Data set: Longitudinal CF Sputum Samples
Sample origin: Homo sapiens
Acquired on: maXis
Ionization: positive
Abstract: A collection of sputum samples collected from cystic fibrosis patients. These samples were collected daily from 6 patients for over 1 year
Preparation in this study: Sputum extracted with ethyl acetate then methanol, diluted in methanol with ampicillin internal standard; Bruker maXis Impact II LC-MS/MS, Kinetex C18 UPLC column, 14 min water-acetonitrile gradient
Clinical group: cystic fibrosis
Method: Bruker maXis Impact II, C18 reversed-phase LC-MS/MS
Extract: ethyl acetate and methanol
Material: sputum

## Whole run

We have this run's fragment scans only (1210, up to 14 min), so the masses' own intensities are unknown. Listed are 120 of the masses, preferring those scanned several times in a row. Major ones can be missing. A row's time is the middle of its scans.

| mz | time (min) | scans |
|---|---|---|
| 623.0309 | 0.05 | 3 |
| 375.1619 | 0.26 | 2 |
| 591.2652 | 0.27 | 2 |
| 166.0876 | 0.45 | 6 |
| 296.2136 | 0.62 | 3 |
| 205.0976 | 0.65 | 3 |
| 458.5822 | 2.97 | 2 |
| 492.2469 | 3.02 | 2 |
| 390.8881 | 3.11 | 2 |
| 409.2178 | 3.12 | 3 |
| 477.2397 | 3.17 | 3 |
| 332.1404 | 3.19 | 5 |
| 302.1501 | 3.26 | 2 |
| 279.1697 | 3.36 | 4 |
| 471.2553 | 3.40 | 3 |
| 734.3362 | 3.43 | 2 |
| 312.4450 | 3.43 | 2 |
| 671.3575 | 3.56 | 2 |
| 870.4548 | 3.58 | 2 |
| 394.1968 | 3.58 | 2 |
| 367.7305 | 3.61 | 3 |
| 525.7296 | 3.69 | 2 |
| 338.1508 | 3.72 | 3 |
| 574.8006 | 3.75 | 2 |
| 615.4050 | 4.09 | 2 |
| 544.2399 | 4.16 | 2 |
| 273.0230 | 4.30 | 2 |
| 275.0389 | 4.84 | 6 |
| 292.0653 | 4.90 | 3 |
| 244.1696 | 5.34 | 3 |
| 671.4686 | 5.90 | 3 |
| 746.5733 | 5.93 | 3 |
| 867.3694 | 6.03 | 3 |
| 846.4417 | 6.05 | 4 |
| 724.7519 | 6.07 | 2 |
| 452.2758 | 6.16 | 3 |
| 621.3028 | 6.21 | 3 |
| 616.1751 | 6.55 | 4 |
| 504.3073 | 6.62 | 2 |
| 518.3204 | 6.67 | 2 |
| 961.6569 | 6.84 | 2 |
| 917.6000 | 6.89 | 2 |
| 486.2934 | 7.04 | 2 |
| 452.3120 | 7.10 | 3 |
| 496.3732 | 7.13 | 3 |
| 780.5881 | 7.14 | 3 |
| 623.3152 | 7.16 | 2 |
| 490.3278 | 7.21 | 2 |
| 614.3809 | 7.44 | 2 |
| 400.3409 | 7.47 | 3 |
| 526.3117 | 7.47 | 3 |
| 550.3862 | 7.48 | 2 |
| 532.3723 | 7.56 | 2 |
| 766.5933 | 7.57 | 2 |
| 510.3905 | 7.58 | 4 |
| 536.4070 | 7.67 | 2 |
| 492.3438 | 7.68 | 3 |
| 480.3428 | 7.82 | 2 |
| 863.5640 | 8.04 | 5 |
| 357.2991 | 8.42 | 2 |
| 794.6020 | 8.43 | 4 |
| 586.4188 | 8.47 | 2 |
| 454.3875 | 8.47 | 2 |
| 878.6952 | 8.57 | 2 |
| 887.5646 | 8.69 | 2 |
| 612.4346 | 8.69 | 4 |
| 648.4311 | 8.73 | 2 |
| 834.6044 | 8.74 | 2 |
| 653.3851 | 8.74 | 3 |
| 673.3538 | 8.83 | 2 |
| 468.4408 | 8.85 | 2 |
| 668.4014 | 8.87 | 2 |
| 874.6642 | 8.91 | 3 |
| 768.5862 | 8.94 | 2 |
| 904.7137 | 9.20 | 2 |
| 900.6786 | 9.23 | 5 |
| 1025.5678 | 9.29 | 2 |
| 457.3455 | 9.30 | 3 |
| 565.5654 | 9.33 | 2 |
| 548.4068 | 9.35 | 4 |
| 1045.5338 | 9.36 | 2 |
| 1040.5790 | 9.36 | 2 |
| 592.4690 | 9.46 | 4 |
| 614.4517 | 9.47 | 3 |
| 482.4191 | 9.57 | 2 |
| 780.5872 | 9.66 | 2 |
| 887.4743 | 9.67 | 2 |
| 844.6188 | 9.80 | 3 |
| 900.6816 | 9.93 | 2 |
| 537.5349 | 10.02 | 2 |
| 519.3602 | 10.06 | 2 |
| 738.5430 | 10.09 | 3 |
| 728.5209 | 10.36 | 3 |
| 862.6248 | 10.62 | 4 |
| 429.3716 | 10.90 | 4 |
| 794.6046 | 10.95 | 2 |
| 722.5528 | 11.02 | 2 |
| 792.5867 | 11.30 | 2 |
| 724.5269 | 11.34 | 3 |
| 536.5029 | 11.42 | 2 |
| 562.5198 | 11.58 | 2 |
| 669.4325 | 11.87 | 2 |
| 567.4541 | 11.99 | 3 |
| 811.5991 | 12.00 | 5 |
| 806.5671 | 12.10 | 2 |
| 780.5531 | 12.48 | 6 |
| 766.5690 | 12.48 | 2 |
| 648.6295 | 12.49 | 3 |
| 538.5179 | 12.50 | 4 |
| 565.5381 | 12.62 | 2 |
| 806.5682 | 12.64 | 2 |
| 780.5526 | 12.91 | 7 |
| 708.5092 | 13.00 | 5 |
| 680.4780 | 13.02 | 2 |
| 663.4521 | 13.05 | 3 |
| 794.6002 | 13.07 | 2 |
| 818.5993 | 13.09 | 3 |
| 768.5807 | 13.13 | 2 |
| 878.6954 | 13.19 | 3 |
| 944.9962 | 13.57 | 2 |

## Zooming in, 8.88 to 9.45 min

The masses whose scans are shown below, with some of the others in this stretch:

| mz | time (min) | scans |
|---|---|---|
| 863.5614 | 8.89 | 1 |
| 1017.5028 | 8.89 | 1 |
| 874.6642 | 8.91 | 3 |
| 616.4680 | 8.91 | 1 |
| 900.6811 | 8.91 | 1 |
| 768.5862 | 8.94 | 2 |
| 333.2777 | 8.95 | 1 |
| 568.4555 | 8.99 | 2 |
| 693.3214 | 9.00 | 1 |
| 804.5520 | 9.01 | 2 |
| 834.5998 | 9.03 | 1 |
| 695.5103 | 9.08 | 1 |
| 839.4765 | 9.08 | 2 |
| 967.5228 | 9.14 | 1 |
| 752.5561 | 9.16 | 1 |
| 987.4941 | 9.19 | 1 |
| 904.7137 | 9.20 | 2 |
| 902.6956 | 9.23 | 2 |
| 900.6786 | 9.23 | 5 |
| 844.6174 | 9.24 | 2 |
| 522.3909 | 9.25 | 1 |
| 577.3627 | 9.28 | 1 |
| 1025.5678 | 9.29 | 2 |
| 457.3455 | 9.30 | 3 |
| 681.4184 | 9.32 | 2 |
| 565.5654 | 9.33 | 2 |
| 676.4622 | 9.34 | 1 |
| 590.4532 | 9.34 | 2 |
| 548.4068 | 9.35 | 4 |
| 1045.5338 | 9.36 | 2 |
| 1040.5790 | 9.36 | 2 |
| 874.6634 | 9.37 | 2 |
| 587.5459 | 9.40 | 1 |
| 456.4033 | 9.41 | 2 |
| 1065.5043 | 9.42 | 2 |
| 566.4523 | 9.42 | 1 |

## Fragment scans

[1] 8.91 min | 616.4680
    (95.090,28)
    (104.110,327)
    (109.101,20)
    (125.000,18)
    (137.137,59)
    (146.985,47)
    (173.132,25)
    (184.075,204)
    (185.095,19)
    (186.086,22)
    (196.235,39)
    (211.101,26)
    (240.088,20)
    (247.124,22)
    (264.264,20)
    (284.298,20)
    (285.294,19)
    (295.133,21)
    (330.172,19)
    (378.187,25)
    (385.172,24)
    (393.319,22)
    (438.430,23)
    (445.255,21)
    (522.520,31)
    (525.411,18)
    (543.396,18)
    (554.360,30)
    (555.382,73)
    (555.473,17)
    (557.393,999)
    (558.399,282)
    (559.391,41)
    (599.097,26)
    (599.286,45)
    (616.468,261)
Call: Likely the lipid LPC O-24:0 (C32H68NO6P, [M+Na]+). Confidence 0.75.
Annotated peaks:
  616.468 C32H68NNaO6P+ precursor
  557.393 C29H59NaO6P+
  146.985 C4H4O4P+

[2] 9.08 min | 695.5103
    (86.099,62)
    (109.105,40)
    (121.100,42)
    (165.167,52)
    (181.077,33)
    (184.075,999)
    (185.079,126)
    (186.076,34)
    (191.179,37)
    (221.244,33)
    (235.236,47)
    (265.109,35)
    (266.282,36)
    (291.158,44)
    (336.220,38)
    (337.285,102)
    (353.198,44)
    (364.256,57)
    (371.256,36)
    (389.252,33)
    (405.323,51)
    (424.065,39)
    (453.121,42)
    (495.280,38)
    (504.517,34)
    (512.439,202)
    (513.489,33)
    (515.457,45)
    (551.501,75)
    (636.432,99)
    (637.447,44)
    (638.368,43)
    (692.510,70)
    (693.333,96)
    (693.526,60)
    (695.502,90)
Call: Likely the lipid SM 34:5;O2 (C39H71N2O6P, [M+H]+). Confidence 0.75.
Annotated peaks:
  121.100 C9H13+

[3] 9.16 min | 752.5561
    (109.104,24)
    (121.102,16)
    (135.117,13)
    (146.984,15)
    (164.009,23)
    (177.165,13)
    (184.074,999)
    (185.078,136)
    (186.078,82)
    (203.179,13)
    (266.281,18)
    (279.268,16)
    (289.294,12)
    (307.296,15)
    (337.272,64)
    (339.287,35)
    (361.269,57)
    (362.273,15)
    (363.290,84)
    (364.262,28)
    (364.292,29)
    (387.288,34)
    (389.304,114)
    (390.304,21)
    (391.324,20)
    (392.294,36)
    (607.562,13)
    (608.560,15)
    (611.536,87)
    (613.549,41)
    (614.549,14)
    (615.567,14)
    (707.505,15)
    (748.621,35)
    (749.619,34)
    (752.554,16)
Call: Composition C43H79NO7P+; not identified further. Confidence 0.98. Likely class: Glycerophospholipids.
Annotated peaks:
  752.554 C43H79NO7P+ precursor
  611.536 C41H71O3+
  389.304 C25H41O3+
  363.290 C23H39O3+
  337.272 C21H37O3+

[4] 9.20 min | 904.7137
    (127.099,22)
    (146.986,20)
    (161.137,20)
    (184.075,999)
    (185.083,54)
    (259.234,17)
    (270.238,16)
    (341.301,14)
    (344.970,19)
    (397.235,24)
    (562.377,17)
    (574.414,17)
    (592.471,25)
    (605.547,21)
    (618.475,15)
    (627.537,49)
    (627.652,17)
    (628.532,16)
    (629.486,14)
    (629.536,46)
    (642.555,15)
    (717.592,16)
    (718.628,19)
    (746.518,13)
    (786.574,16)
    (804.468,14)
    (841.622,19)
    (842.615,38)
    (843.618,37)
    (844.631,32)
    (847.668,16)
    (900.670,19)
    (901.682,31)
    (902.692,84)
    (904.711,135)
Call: C54H99NO7P+; most likely C54H98NO7P as [M+H]+. No structure assigned. Confidence 0.86. Likely class: Glycerophospholipids.
Annotated peaks:
  904.711 C54H99NO7P+ precursor
  627.537 C41H71O4+

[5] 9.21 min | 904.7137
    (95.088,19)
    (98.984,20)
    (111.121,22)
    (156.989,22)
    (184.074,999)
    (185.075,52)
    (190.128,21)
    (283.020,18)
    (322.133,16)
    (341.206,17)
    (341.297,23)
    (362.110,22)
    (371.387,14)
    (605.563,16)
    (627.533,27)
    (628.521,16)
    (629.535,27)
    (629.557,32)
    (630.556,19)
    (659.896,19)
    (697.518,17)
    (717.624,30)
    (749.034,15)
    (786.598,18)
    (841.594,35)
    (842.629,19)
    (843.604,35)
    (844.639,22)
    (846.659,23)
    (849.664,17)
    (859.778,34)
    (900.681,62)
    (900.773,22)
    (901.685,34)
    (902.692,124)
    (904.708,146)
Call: C54H99NO7P+; most likely C54H98NO7P as [M+H]+. No structure assigned. Confidence 0.86.

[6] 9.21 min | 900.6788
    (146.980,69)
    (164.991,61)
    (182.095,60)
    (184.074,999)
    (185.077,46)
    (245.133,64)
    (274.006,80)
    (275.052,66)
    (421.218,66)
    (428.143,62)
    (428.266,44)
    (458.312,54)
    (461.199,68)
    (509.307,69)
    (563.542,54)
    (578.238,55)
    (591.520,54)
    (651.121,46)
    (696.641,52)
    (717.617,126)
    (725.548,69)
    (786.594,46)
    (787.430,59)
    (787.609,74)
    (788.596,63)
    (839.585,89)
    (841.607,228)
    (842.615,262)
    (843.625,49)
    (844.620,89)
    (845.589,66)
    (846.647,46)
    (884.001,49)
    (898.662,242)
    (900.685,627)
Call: A weak lead: PC O-46:8, C54H94NO7P, [M+H]+. This scan alone may not settle the call. Confidence 0.69.
Annotated peaks:
  900.685 C54H95NO7P+ precursor
  846.647 C54H89NO4P+
  844.620 C50H87NO7P+
  843.625 C51H88O7P+
  841.607 C51H86O7P+
  788.596 C47H83NO6P+
  786.594 C51H81NO3P+
  725.548 C42H78O7P+
  563.542 C37H71O3+
  509.307 C28H46O6P+
  245.133 C19H17+

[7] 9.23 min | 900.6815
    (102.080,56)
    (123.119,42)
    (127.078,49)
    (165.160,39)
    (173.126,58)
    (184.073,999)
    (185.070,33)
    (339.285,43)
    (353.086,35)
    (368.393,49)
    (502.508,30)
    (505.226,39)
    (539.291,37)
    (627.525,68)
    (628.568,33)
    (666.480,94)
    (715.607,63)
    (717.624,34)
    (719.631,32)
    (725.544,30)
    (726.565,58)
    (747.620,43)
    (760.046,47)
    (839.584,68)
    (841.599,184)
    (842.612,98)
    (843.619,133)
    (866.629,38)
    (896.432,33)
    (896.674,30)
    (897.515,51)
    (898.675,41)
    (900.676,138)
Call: Best ion formula, uncertain: C54H95NO7P+. Confidence 0.65. Likely class: Glycerophospholipids.
Annotated peaks:
  900.676 C54H95NO7P+ precursor
  842.612 C50H85NO7P+
  715.607 C49H79O3+

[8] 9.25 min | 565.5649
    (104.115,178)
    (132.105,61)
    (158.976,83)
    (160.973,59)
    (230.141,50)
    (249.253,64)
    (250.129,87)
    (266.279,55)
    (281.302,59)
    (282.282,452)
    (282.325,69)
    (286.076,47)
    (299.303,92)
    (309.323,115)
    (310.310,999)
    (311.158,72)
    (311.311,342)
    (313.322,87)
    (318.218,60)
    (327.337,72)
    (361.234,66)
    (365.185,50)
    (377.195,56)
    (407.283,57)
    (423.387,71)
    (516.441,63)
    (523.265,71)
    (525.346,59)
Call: Composition C36H73N2O2+; not identified further. This scan alone may not settle the call.

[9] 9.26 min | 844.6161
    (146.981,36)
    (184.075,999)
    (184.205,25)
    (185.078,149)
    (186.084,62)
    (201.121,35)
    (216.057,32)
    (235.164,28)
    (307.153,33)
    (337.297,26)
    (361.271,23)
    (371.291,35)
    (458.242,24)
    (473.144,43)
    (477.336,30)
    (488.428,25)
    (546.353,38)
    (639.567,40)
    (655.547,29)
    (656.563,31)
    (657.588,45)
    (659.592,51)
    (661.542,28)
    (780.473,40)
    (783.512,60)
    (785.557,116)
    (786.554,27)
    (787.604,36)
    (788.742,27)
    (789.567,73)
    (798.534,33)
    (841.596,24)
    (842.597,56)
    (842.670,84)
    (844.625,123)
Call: Best ion formula, uncertain: C48H88NNaO7P+. Confidence 0.52.

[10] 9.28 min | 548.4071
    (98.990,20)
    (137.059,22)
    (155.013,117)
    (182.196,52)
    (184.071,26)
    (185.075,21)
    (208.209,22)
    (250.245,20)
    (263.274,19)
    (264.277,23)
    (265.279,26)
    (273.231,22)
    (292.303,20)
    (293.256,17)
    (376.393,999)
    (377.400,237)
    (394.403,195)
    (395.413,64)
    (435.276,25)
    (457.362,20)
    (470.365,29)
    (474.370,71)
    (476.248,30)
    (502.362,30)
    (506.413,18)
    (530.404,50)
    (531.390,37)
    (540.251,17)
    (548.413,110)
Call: Likely the lipid LPE O-24:2 (C29H58NO6P, [M+H]+). Confidence 0.80.
Annotated peaks:
  548.413 C29H59NO6P+ precursor
  474.370 C26H53NO4P+
  394.403 C26H52NO+
  376.393 C26H50N+

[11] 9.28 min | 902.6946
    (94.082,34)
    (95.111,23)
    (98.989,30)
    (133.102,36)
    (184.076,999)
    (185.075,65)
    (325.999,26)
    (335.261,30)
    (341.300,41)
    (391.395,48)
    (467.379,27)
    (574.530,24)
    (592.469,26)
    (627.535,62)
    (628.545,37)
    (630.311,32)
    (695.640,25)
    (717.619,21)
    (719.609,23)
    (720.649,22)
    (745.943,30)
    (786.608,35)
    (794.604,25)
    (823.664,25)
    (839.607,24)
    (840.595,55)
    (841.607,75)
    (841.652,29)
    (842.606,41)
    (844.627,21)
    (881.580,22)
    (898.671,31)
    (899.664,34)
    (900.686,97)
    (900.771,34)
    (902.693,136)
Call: Best ion formula, uncertain: C54H97NO7P+. Confidence 0.58.
Annotated peaks:
  627.535 C41H71O4+
  391.395 C27H51O+

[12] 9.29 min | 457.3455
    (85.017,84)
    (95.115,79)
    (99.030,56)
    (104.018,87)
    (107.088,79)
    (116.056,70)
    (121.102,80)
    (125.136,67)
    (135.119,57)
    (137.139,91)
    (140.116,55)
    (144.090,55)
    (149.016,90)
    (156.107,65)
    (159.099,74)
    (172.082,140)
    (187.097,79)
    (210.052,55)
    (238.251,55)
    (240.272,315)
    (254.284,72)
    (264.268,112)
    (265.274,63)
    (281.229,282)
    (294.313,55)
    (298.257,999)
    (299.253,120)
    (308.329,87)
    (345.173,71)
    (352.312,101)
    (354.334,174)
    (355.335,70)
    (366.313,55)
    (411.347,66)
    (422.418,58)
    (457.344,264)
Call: C25H49N2O3S+; most likely C25H48N2O3S as [M+H]+. No structure assigned. Confidence 0.90. Likely class: Carboxylic acids and derivatives. This scan alone may not settle the call.
Annotated peaks:
  457.344 C25H49N2O3S+ precursor
  308.329 C21H42N+
  299.253 C17H35N2S+
  298.257 C18H36NS+
  281.229 C18H33S+
  264.268 C18H34N+
  254.284 C17H36N+
  238.251 C16H32N+
  121.102 C9H13+
  104.018 C3H6NOS+

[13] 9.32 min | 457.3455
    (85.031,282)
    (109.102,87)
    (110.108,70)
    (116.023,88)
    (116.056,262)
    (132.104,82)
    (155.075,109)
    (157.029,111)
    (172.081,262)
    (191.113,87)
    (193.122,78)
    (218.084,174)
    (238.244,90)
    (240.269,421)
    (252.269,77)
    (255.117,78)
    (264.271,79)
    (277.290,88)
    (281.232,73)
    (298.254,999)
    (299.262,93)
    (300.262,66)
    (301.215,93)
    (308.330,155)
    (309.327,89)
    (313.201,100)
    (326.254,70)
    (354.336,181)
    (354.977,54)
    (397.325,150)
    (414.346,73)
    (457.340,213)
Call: C25H49N2O3S+; most likely C25H48N2O3S as [M+H]+. No structure assigned. Confidence 0.90. Likely class: Carboxylic acids and derivatives. This scan alone may not settle the call.
Annotated peaks:
  397.325 C23H45N2OS+
  354.336 C22H44NO2+
  326.254 C19H36NOS+
  309.327 C20H41N2+
  308.330 C21H42N+
  298.254 C18H36NS+
  277.290 C20H37+
  264.271 C18H34N+
  252.269 C17H34N+
  240.269 C16H34N+
  218.084 C9H16NO3S+
  193.122 C12H17O2+
  109.102 C8H13+

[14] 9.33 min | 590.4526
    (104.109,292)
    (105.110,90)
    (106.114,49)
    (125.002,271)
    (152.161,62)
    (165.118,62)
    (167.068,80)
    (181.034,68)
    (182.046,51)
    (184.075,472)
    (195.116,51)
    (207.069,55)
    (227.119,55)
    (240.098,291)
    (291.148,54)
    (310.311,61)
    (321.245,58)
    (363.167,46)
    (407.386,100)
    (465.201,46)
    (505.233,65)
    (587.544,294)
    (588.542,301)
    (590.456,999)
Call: A weak lead: LPC O-24:2, C32H64NO6P, [M+H]+.

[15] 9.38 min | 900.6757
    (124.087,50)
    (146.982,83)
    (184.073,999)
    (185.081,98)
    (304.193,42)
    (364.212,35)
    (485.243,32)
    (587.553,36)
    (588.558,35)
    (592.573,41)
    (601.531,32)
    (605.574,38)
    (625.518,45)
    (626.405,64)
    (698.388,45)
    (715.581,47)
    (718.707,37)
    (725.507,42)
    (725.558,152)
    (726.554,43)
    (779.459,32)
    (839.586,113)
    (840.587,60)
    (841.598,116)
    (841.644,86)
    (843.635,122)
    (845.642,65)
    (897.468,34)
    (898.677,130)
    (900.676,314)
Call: Best ion formula, uncertain: C54H95NO7P+. This scan alone may not settle the call. Confidence 0.65.
Annotated peaks:
  900.676 C54H95NO7P+ precursor
  845.642 C51H90O7P+
  841.644 C52H90O6P+
  726.554 C45H77NO4P+
  715.581 C45H80O4P+
  304.193 C18H26NO3+
  185.081 C9H13O4+

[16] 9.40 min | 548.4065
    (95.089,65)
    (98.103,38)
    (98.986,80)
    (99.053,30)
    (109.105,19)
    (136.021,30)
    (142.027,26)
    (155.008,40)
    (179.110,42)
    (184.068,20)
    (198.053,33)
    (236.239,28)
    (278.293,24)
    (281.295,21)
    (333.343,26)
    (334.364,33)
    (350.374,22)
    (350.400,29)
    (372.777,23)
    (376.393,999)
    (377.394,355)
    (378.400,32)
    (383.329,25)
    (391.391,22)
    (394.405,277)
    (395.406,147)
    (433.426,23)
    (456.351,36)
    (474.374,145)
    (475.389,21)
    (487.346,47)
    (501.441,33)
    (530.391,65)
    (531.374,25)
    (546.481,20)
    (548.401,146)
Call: Likely the lipid LPE O-24:2 (C29H58NO6P, [M+H]+). Confidence 0.79.
Annotated peaks:
  474.374 C26H53NO4P+
  394.405 C26H52NO+
  376.393 C26H50N+

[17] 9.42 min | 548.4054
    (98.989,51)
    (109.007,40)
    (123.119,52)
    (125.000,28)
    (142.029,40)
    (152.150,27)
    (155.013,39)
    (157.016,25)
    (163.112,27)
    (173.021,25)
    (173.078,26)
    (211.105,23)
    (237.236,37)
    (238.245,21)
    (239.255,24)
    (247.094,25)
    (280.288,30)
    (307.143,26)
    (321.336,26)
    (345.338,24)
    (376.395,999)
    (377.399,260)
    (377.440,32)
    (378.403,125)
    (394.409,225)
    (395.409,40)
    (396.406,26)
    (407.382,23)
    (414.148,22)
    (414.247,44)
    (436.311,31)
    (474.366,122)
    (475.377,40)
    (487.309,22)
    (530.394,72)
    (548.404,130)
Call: Likely the lipid LPE O-24:2 (C29H58NO6P, [M+H]+). Confidence 0.79.
Annotated peaks:
  548.404 C29H59NO6P+ precursor
  530.394 C29H57NO5P+
  376.395 C26H50N+

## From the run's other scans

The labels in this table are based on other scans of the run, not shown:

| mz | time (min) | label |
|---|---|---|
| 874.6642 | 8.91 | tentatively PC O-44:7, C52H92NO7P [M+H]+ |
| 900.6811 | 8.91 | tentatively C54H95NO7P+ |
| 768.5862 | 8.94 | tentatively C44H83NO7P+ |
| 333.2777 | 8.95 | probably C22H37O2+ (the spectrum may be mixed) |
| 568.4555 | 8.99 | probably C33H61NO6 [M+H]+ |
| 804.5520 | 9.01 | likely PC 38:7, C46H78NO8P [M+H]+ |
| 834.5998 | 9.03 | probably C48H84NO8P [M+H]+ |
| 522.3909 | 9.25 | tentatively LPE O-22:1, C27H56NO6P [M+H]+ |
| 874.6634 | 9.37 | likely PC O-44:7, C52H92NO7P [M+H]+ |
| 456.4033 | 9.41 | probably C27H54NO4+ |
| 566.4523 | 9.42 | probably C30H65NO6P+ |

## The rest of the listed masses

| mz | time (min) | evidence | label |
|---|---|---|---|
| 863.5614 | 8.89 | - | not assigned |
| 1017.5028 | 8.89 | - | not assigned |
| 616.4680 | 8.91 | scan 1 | likely LPC O-24:0, C32H68NO6P [M+Na]+ |
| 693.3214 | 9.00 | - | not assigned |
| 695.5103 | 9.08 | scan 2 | likely SM 34:5;O2, C39H71N2O6P [M+H]+ |
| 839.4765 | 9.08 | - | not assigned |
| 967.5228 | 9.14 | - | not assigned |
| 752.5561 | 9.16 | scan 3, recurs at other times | C43H79NO7P+ (perhaps background, or a peak's tail) |
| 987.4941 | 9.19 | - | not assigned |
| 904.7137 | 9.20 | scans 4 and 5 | probably C54H98NO7P [M+H]+ |
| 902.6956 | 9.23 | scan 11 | tentatively C54H97NO7P+ |
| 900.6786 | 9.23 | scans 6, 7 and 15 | tentatively PC O-46:8, C54H94NO7P [M+H]+ |
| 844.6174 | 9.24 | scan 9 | tentatively C48H88NNaO7P+ |
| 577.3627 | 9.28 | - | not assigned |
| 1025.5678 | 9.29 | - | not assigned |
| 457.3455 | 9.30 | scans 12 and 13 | probably C25H48N2O3S [M+H]+ |
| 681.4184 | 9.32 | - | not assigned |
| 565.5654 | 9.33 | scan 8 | probably C36H73N2O2+ |
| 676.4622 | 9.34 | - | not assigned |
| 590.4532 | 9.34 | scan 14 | tentatively LPC O-24:2, C32H64NO6P [M+H]+ |
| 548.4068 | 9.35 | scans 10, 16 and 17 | likely LPE O-24:2, C29H58NO6P [M+H]+ |
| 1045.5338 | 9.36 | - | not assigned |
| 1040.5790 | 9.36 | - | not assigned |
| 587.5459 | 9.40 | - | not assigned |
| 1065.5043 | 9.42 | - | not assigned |